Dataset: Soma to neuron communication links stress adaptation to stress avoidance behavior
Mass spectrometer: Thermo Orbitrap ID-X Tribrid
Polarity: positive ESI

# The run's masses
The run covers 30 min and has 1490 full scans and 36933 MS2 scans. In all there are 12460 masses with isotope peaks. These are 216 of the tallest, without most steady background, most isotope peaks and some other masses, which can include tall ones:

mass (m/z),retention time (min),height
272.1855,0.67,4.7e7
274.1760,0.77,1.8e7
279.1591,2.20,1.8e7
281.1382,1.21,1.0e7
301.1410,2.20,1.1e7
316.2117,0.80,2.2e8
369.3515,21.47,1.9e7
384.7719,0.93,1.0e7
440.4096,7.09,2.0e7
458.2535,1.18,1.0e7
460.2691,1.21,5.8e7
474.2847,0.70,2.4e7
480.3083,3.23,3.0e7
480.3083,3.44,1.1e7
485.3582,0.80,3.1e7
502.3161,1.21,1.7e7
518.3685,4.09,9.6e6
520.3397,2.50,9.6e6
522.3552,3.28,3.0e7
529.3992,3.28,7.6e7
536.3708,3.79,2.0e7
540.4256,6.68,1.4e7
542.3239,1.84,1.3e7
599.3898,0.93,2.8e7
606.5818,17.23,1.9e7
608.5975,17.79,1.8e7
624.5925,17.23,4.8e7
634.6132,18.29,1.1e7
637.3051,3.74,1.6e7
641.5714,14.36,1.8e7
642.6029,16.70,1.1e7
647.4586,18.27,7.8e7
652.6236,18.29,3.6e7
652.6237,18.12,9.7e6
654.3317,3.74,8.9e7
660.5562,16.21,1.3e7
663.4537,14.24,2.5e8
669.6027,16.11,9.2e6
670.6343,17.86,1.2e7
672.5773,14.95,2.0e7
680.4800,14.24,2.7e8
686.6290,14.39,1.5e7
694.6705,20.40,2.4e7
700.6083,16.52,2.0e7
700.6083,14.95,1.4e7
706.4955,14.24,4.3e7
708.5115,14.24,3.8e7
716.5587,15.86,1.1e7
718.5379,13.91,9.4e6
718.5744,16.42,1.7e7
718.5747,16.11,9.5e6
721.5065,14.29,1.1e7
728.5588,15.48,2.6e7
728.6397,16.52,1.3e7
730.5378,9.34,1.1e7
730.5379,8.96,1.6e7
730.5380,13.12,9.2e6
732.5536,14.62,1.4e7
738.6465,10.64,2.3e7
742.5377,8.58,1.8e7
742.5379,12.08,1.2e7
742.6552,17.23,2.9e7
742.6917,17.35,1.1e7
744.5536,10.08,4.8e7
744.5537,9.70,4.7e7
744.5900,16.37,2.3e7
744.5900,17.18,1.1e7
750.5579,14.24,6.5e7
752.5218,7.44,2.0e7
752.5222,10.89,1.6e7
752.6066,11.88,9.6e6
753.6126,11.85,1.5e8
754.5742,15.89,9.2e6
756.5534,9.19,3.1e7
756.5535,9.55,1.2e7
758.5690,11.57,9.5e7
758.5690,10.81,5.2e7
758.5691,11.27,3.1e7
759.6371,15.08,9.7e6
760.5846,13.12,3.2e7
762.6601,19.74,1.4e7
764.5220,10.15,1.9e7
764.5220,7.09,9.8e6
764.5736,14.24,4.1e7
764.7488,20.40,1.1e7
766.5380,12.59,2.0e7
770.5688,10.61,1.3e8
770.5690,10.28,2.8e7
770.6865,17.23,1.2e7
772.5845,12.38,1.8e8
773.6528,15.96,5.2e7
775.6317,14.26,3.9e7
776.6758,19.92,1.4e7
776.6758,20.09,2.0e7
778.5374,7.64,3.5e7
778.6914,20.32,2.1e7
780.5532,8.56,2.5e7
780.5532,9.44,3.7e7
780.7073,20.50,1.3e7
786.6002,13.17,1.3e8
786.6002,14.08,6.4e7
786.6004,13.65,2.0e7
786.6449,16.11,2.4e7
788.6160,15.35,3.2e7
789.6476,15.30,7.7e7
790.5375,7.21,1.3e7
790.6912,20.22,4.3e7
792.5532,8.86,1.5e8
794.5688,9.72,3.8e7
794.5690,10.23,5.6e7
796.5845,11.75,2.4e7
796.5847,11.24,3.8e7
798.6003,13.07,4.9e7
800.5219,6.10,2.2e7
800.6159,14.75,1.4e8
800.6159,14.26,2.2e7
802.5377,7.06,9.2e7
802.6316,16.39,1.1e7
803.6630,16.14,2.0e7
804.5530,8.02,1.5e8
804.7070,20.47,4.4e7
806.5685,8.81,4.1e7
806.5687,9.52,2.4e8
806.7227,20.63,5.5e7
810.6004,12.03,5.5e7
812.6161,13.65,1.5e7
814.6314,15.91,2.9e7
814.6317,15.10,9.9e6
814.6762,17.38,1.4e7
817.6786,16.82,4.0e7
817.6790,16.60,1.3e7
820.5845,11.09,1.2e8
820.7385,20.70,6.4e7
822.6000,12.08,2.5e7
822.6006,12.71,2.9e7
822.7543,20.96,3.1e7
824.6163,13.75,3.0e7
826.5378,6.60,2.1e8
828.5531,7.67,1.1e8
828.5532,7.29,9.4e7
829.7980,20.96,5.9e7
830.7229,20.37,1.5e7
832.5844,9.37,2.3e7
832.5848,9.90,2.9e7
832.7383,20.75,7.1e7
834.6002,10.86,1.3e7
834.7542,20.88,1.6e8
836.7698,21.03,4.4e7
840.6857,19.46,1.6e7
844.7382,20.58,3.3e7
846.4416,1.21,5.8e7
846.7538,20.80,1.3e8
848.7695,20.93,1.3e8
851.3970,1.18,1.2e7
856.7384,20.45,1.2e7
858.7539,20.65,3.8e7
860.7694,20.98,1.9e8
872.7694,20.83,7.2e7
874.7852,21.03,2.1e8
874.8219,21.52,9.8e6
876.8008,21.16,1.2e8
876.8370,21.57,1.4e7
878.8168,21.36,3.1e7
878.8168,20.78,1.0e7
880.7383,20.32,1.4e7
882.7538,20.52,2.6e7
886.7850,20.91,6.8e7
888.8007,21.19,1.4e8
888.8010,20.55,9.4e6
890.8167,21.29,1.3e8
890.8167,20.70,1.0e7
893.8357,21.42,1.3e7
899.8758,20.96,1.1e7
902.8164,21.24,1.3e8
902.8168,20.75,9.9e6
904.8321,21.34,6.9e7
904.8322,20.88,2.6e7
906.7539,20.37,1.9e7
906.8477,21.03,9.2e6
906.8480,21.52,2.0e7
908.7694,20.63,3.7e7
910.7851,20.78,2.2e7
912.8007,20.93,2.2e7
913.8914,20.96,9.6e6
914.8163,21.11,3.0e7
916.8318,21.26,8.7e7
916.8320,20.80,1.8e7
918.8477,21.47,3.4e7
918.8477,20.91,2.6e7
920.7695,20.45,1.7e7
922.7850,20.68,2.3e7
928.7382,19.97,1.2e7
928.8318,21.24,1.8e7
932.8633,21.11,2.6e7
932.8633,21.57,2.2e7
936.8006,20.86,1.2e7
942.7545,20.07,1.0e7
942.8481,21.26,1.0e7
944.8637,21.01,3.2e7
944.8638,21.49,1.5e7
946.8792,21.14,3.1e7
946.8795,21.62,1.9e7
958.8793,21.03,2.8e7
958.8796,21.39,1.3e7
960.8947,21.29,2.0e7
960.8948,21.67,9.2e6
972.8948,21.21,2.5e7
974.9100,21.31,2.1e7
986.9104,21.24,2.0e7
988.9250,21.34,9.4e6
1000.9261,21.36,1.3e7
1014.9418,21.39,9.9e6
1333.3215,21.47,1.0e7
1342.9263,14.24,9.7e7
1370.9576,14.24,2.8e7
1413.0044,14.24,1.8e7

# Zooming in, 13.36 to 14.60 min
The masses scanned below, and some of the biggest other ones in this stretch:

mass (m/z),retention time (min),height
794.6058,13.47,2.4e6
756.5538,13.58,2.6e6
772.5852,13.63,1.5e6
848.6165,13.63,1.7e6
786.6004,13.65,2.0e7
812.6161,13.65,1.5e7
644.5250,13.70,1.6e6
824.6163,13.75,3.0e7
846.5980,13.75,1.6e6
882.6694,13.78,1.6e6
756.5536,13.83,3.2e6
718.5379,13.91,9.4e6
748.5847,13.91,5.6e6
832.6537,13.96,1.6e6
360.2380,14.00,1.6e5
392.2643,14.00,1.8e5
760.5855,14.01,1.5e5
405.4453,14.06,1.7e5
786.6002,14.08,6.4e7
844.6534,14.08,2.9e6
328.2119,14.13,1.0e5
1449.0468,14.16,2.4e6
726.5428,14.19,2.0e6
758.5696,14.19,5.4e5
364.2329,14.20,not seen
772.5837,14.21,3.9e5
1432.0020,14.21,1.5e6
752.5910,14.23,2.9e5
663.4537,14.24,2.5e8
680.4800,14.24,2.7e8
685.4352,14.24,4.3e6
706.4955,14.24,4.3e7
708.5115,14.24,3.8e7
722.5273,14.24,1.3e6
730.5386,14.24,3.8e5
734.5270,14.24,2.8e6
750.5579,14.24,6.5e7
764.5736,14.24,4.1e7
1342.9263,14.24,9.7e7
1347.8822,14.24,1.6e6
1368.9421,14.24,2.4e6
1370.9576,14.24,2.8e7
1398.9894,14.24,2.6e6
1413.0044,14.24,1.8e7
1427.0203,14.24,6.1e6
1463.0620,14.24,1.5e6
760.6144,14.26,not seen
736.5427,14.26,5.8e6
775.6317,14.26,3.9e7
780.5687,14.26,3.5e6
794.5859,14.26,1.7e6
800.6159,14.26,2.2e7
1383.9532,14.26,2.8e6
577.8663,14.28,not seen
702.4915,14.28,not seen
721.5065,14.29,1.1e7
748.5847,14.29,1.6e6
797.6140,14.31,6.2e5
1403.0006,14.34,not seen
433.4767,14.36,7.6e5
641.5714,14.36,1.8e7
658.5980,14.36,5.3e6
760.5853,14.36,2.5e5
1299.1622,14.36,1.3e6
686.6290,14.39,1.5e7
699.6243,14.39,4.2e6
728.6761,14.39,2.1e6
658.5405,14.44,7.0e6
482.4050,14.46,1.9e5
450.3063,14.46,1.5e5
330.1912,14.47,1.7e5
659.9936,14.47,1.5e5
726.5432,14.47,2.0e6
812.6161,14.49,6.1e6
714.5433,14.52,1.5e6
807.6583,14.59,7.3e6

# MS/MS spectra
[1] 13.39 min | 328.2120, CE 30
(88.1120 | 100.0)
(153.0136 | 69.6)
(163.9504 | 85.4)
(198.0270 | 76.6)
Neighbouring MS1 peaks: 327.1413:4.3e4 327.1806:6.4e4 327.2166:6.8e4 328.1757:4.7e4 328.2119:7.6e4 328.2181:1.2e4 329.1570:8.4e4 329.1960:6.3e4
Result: Best ion formula, uncertain: C17H30NO5+. Another ion of the same compound would help confirm this. Much of the strong signal is not assigned to this ion. The spectrum may be mixed.

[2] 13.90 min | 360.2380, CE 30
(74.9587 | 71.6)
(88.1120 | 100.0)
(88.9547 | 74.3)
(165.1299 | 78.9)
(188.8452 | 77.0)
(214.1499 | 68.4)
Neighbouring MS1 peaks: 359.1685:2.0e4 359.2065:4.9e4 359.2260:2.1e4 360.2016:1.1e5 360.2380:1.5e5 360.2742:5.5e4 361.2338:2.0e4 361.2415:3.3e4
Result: Best ion formula, uncertain: C18H34NO6+. A better scan would help confirm this. Much of the strong signal is not assigned to this ion. The spectrum may be mixed.

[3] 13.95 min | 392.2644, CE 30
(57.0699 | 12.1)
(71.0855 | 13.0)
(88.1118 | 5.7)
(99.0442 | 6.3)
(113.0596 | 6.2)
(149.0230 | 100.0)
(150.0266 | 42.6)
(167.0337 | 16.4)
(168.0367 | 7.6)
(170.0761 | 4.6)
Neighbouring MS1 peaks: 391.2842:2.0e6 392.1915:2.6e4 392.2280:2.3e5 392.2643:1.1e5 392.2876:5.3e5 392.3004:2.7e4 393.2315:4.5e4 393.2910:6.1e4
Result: Fragments with one fitting formula: 113.0596 C6H9O2+, 99.0442 C5H7O2+, 88.1118 C5H14N+, 71.0855 C5H11+, 57.0699 C4H9+. No confident formula. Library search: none. The spectrum may be mixed.

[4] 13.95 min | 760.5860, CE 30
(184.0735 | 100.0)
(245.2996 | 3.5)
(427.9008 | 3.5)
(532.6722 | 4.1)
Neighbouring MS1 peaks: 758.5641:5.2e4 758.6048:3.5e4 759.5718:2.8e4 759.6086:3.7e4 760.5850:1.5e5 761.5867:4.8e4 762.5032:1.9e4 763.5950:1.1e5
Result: Ion C42H83NO8P+, likely [M+H]+ of C42H82NO8P; structure open.
Assigned peaks: 184.0735 C5H15NO4P+

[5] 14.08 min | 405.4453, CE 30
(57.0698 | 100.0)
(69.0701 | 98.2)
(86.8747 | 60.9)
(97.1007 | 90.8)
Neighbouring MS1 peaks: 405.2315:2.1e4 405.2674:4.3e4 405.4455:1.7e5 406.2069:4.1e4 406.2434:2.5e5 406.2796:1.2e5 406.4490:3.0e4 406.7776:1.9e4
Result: Best ion formula, uncertain: C29H57+. The spectrum may be mixed.
Assigned peaks: 97.1007 C7H13+ | 69.0701 C5H9+ | 57.0698 C4H9+

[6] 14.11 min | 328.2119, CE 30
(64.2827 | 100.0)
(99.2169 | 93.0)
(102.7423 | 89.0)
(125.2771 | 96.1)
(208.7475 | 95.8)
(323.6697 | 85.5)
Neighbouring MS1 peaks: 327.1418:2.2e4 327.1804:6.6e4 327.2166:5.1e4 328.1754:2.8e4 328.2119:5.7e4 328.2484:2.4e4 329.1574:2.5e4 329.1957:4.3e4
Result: Best ion formula, uncertain: C17H30NO5+. Another ion of the same compound would help confirm this. Much of the strong signal is not assigned to this ion. The spectrum may be mixed.

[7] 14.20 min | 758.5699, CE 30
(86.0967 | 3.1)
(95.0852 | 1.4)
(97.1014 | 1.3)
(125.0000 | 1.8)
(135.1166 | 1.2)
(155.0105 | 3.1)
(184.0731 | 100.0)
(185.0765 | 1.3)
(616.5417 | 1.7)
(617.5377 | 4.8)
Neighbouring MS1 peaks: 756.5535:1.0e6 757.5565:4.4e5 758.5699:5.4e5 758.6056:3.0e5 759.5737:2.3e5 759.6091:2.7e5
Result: Fragments are those of a phosphatidylcholine. Mass fits PC 34:2, C42H80NO8P, as [M+H]+.
Assigned peaks: 184.0731 C5H15NO4P+

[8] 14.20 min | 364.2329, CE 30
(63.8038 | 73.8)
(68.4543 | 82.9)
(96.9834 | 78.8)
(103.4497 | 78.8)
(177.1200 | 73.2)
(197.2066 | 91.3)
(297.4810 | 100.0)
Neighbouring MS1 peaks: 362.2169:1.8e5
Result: Best ion formula, uncertain: C17H34NO7+. A better scan would help confirm this. Much of the strong signal is not assigned to this ion.

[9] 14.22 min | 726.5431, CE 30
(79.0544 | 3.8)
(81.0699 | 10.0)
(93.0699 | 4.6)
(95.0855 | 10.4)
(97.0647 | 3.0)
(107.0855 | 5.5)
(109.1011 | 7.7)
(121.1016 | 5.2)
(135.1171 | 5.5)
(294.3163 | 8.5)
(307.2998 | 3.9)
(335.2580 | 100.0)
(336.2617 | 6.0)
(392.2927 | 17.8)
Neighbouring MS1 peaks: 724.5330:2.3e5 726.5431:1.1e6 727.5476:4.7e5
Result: Ion formula C41H77NO7P+; adduct and structure open.
Assigned peaks: 392.2927 C20H43NO4P+ | 335.2580 C21H35O3+ | 135.1171 C10H15+ | 121.1016 C9H13+ | 109.1011 C8H13+ | 107.0855 C8H11+ | 95.0855 C7H11+ | 93.0699 C7H9+ | 81.0699 C6H9+

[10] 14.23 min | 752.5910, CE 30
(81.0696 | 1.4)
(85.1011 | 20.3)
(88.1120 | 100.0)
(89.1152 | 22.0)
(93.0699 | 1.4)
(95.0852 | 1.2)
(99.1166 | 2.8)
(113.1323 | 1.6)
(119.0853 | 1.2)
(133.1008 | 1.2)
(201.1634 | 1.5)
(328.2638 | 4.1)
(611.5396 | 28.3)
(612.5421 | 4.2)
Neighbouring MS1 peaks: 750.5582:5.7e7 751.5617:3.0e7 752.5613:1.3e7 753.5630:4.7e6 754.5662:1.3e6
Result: Fragments with one fitting formula: 88.1120 C5H14N+, 85.1011 C6H13+. No confident formula. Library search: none. The spectrum may be mixed.

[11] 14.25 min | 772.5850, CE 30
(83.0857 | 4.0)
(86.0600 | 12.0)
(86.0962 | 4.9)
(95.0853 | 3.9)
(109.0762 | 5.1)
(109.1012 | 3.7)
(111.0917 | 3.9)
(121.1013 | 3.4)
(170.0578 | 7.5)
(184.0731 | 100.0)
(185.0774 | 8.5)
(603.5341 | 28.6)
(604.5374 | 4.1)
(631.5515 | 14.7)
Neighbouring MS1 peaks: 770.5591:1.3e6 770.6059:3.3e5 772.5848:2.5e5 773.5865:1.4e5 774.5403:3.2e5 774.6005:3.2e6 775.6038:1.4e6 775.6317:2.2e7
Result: Ion formula C43H83NO8P+; adduct and structure open.
Assigned peaks: 603.5341 C39H71O4+ | 184.0731 C5H15NO4P+ | 170.0578 C4H13NO4P+ | 86.0962 C5H12N+ | 86.0600 C4H8NO+ | 83.0857 C6H11+

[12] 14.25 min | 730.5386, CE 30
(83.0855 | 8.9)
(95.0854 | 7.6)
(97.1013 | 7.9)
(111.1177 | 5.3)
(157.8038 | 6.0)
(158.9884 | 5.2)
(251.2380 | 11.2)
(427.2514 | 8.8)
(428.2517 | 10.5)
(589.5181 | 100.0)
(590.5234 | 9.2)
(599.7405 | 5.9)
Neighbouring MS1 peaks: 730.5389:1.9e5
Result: Ion formula C40H77NO8P+; adduct and structure open.
Assigned peaks: 589.5181 C38H69O4+ | 97.1013 C7H13+ | 95.0854 C7H11+ | 83.0855 C6H11+

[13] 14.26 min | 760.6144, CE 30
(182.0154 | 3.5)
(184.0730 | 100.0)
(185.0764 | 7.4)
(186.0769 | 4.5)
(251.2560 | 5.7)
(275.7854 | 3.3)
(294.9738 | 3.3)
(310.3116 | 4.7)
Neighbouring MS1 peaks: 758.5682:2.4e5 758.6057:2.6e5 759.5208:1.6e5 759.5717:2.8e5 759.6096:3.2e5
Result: Best ion formula, uncertain: C43H85NO7P+.

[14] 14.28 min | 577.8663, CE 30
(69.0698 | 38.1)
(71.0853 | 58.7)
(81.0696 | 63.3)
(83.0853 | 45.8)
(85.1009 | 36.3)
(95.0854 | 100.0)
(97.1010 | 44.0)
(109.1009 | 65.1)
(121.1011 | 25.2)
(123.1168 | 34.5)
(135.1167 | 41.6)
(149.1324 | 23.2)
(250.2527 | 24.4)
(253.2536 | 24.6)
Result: Fragments with one fitting formula: 149.1324 C11H17+, 135.1167 C10H15+, 123.1168 C9H15+, 121.1011 C9H13+, 109.1009 C8H13+, 97.1010 C7H13+, 95.0854 C7H11+, 85.1009 C6H13+, 83.0853 C6H11+, 81.0696 C6H9+, 71.0853 C5H11+, 69.0698 C5H9+. No confident formula. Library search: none.

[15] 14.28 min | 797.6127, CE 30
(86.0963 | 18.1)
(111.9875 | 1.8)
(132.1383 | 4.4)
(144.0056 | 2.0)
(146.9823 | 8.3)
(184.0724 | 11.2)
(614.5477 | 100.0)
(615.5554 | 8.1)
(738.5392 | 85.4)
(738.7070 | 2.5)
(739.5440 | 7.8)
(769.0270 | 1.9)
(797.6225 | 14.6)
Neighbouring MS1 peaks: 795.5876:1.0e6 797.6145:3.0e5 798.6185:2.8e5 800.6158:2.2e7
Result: Ion C43H87N2NaO7P+, likely [M+Na]+ of C43H87N2O7P; structure open.
Assigned peaks: 797.6225 C43H87N2NaO7P+ (precursor) | 738.5392 C40H78NNaO7P+ (C3H9N lost) | 614.5477 C38H73NNaO3+ | 146.9823 C2H5NaO4P+ | 132.1383 C7H18NO+ | 86.0963 C5H12N+

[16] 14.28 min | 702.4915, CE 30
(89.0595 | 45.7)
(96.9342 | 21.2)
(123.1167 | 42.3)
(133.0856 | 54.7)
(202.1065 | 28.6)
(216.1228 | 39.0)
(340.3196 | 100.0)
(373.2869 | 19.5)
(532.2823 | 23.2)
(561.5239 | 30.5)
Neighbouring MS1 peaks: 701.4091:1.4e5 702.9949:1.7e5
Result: Fragments with one fitting formula: 133.0856 C6H13O3+, 123.1167 C9H15+, 89.0595 C4H9O2+. Formula candidates: C34H73NO11P+ 0.45; C39H69NNaO8+ 0.17. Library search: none.

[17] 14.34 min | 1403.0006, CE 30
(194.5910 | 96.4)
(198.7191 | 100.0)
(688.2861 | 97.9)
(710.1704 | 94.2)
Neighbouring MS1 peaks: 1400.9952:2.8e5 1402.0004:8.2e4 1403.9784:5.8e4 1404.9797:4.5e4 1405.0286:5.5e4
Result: Best ion formula, uncertain: C72H132N13O14+. A better scan would help confirm this. Much of the strong signal is not assigned to this ion.

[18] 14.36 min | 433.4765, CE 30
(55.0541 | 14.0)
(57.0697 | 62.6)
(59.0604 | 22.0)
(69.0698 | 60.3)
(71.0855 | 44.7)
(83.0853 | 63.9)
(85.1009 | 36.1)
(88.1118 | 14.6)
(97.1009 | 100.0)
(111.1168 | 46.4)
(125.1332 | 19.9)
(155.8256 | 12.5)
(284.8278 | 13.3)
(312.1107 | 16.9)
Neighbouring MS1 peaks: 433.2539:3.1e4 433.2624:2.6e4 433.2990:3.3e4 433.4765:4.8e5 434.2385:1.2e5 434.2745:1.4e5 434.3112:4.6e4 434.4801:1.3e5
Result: Precursor ion composition C31H61+; no structure assigned.
Assigned peaks: 125.1332 C9H17+ | 111.1168 C8H15+ | 97.1009 C7H13+ | 85.1009 C6H13+ | 83.0853 C6H11+ | 71.0855 C5H11+ | 69.0698 C5H9+ | 57.0697 C4H9+ | 55.0541 C4H7+

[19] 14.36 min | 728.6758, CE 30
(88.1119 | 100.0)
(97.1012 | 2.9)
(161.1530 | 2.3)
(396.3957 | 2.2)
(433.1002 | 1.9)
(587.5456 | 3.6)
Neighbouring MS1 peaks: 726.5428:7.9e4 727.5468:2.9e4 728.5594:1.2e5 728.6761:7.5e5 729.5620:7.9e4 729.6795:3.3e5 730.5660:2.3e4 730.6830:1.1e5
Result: Formula only (level 4): ion C44H90NO6+; adduct uncertain.

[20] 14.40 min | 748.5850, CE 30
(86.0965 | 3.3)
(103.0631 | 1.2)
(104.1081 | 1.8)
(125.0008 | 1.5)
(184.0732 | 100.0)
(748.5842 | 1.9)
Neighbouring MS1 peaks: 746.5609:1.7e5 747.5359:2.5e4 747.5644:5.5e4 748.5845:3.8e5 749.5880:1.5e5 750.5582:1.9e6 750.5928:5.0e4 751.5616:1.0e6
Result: Fragments are those of a phosphatidylcholine. Mass fits PC 33:0, C41H82NO8P, as [M+H]+.
Assigned peaks: 748.5842 C41H83NO8P+ (precursor) | 184.0732 C5H15NO4P+

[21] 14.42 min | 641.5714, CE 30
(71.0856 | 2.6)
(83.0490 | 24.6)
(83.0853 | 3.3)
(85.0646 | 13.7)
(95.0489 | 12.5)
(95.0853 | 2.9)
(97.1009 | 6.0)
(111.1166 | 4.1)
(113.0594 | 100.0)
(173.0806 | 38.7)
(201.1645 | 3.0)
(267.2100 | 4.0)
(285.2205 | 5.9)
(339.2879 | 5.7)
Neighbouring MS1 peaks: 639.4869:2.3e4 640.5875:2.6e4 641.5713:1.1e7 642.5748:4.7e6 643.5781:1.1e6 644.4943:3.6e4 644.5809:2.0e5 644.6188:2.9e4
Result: Best ion formula, uncertain: C39H77O6+.
Assigned peaks: 339.2879 C21H39O3+ | 285.2205 C20H29O+ | 173.0806 C8H13O4+ | 113.0594 C6H9O2+ | 111.1166 C8H15+ | 97.1009 C7H13+ | 95.0489 C6H7O+ | 85.0646 C5H9O+ | 83.0490 C5H7O+

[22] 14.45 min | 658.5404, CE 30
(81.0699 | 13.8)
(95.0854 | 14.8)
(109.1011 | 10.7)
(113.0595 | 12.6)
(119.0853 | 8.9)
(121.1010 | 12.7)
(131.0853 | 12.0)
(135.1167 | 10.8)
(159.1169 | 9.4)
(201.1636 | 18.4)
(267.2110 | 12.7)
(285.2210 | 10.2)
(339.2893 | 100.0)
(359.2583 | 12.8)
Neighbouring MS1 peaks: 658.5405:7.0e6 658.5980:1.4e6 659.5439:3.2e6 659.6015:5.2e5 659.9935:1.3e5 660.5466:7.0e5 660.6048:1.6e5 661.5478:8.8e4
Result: Level 3: DG 18:1_20:5 | C41H68O5 | [M+NH4]+.
Assigned peaks: 359.2583 C23H35O3+ | 339.2893 C21H39O3+ | 285.2210 C20H29O+ | 267.2110 C20H27+ | 201.1636 C15H21+ | 159.1169 C12H15+ | 135.1167 C10H15+ | 131.0853 C10H11+ | 121.1010 C9H13+ | 119.0853 C9H11+ | 113.0595 C6H9O2+ | 109.1011 C8H13+ | 95.0854 C7H11+ | 81.0699 C6H9+

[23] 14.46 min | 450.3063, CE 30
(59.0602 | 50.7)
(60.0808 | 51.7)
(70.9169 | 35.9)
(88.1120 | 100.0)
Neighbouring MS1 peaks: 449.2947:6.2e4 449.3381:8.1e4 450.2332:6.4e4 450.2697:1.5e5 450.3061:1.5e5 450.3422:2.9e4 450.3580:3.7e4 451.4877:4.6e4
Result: Best ion formula, uncertain: C22H44NO8+. Another ion of the same compound would help confirm this. The spectrum may be mixed.
Assigned peaks: 88.1120 C5H14N+ | 60.0808 C3H10N+

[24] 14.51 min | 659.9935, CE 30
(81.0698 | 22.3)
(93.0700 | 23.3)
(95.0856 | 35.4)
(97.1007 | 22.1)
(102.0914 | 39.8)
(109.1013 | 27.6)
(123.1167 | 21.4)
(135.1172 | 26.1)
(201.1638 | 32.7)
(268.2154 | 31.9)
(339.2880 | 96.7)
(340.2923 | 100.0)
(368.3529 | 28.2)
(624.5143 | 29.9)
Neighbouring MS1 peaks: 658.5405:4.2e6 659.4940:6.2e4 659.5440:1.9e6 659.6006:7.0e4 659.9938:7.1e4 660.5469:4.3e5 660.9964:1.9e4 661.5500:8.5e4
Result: Fragments with one fitting formula: 123.1167 C9H15+, 109.1013 C8H13+, 102.0914 C5H12NO+, 97.1007 C7H13+, 95.0856 C7H11+, 93.0700 C7H9+, 81.0698 C6H9+. No confident formula. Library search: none. The spectrum may be mixed.

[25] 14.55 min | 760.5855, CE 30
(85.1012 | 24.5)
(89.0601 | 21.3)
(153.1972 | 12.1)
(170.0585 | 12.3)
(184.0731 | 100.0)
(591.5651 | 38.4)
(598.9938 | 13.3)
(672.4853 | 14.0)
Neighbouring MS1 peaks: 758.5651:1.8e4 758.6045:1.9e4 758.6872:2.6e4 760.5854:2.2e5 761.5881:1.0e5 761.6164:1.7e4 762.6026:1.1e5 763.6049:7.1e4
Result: Lipid: PC 34:1 (C42H82NO8P, [M+H]+).
Assigned peaks: 184.0731 C5H15NO4P+ | 85.1012 C6H13+

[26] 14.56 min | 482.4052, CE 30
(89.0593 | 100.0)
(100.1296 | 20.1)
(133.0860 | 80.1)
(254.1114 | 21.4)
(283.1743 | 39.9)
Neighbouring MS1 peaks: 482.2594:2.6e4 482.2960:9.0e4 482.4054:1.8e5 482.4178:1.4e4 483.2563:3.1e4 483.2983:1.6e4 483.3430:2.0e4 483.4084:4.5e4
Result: Ion C25H56NO7+, likely [M+NH4]+ of C25H52O7; structure open. A better scan would help confirm this.
Assigned peaks: 283.1743 C12H27O7+

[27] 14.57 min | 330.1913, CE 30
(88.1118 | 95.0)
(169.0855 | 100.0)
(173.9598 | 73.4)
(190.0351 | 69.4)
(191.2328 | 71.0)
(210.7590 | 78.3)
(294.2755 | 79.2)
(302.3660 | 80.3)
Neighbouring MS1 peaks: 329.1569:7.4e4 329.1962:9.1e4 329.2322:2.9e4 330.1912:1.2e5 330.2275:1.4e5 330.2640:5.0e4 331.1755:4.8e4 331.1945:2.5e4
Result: Best ion formula, uncertain: C16H28NO6+. A better scan would help confirm this. Much of the strong signal is not assigned to this ion. The spectrum may be mixed.

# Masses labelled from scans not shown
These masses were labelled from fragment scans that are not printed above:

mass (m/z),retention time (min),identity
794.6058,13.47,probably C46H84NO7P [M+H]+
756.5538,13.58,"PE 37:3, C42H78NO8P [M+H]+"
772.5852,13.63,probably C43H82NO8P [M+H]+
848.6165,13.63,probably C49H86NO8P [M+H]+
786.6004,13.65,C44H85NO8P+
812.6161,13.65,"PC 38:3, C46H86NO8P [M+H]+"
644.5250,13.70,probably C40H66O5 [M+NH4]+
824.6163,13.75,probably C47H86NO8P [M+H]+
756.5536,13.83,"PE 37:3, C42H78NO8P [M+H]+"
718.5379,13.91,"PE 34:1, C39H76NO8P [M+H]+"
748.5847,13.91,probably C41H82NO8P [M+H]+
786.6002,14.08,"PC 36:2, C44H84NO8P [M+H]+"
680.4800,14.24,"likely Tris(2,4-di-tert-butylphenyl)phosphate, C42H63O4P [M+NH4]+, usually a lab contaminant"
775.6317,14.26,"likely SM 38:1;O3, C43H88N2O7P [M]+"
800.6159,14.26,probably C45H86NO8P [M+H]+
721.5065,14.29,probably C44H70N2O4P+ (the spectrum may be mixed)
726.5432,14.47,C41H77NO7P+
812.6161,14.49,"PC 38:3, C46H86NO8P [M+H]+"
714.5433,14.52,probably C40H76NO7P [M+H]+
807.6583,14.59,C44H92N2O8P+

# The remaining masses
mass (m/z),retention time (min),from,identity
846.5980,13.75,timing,probably [M+Na]+ of the molecule that gives 824.6163 (C47H86NO8P)
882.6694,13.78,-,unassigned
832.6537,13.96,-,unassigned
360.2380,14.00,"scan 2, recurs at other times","tentatively C18H34NO6+ (the spectrum may be mixed) (perhaps background, or a peak's tail)"
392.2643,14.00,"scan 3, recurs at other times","unassigned (perhaps background, or a peak's tail)"
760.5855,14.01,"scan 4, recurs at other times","probably C42H82NO8P [M+H]+ (perhaps background, or a peak's tail)"
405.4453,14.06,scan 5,tentatively C29H57+ (the spectrum may be mixed)
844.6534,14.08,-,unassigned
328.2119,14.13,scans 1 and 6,tentatively C17H30NO5+ (the spectrum may be mixed)
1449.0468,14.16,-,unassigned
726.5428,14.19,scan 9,C41H77NO7P+
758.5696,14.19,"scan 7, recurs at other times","PC 34:2, C42H80NO8P [M+H]+ (perhaps background, or a peak's tail)"
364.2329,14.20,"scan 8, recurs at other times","tentatively C17H34NO7+ (the spectrum may be mixed) (not in the survey scan, so doubtful) (perhaps background, or a peak's tail)"
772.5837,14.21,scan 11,C43H83NO8P+
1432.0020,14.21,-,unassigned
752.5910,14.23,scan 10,unassigned
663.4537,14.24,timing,"probably [M+H]+ of the molecule that gives 680.4800 (likely Tris(2,4-di-tert-butylphenyl)phosphate), usually a lab contaminant"
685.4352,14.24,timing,"probably [M+Na]+ of the molecule that gives 680.4800 (likely Tris(2,4-di-tert-butylphenyl)phosphate), usually a lab contaminant"
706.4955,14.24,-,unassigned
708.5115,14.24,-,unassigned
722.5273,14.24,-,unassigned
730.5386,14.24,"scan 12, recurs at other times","C40H77NO8P+ (perhaps background, or a peak's tail)"
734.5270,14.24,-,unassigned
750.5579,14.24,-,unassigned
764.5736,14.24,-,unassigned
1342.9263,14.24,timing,"probably [2M+NH4]+ of the molecule that gives 680.4800 (likely Tris(2,4-di-tert-butylphenyl)phosphate), usually a lab contaminant"
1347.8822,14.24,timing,"probably [2M+Na]+ of the molecule that gives 680.4800 (likely Tris(2,4-di-tert-butylphenyl)phosphate), usually a lab contaminant"
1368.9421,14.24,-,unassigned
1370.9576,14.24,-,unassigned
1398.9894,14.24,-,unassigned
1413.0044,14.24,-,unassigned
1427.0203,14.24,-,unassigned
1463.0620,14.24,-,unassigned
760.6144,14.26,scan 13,"perhaps an isotope peak of C43H85NO7P+ (not in the survey scan, so doubtful)"
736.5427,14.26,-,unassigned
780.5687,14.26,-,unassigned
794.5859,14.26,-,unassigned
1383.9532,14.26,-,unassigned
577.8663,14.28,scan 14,unassigned
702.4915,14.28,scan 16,unassigned
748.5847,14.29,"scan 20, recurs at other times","PC 33:0, C41H82NO8P [M+H]+ (perhaps background, or a peak's tail)"
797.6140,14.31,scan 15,probably C43H87N2O7P [M+Na]+
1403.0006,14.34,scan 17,"tentatively C72H132N13O14+ (the spectrum may be mixed) (not in the survey scan, so doubtful)"
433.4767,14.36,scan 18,C31H61+
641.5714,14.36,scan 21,tentatively C39H77O6+
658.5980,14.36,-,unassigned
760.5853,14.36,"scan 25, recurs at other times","PC 34:1, C42H82NO8P [M+H]+ (perhaps background, or a peak's tail)"
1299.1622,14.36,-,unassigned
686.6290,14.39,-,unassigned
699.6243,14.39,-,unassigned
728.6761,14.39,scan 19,C44H90NO6+
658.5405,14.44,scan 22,"DG 18:1_20:5, C41H68O5 [M+NH4]+"
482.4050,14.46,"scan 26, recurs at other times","probably C25H52O7 [M+NH4]+ (perhaps background, or a peak's tail)"
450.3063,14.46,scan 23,tentatively C22H44NO8+ (the spectrum may be mixed)
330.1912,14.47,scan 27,tentatively C16H28NO6+ (the spectrum may be mixed)
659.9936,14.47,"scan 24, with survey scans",probably an isotope peak of 659.4932

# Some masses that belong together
- At 13.75 min, 2 masses probably come from one molecule, C47H86NO8P: 824.6163 [M+H]+ and 846.5980 [M+Na]+.
- At 14.24 min, 5 masses probably come from one molecule, likely Tris(2,4-di-tert-butylphenyl)phosphate (C42H63O4P), usually a lab contaminant: 680.4800 [M+NH4]+, 663.4537 [M+H]+, 685.4352 [M+Na]+, 1347.8822 [2M+Na]+ and 1342.9263 [2M+NH4]+.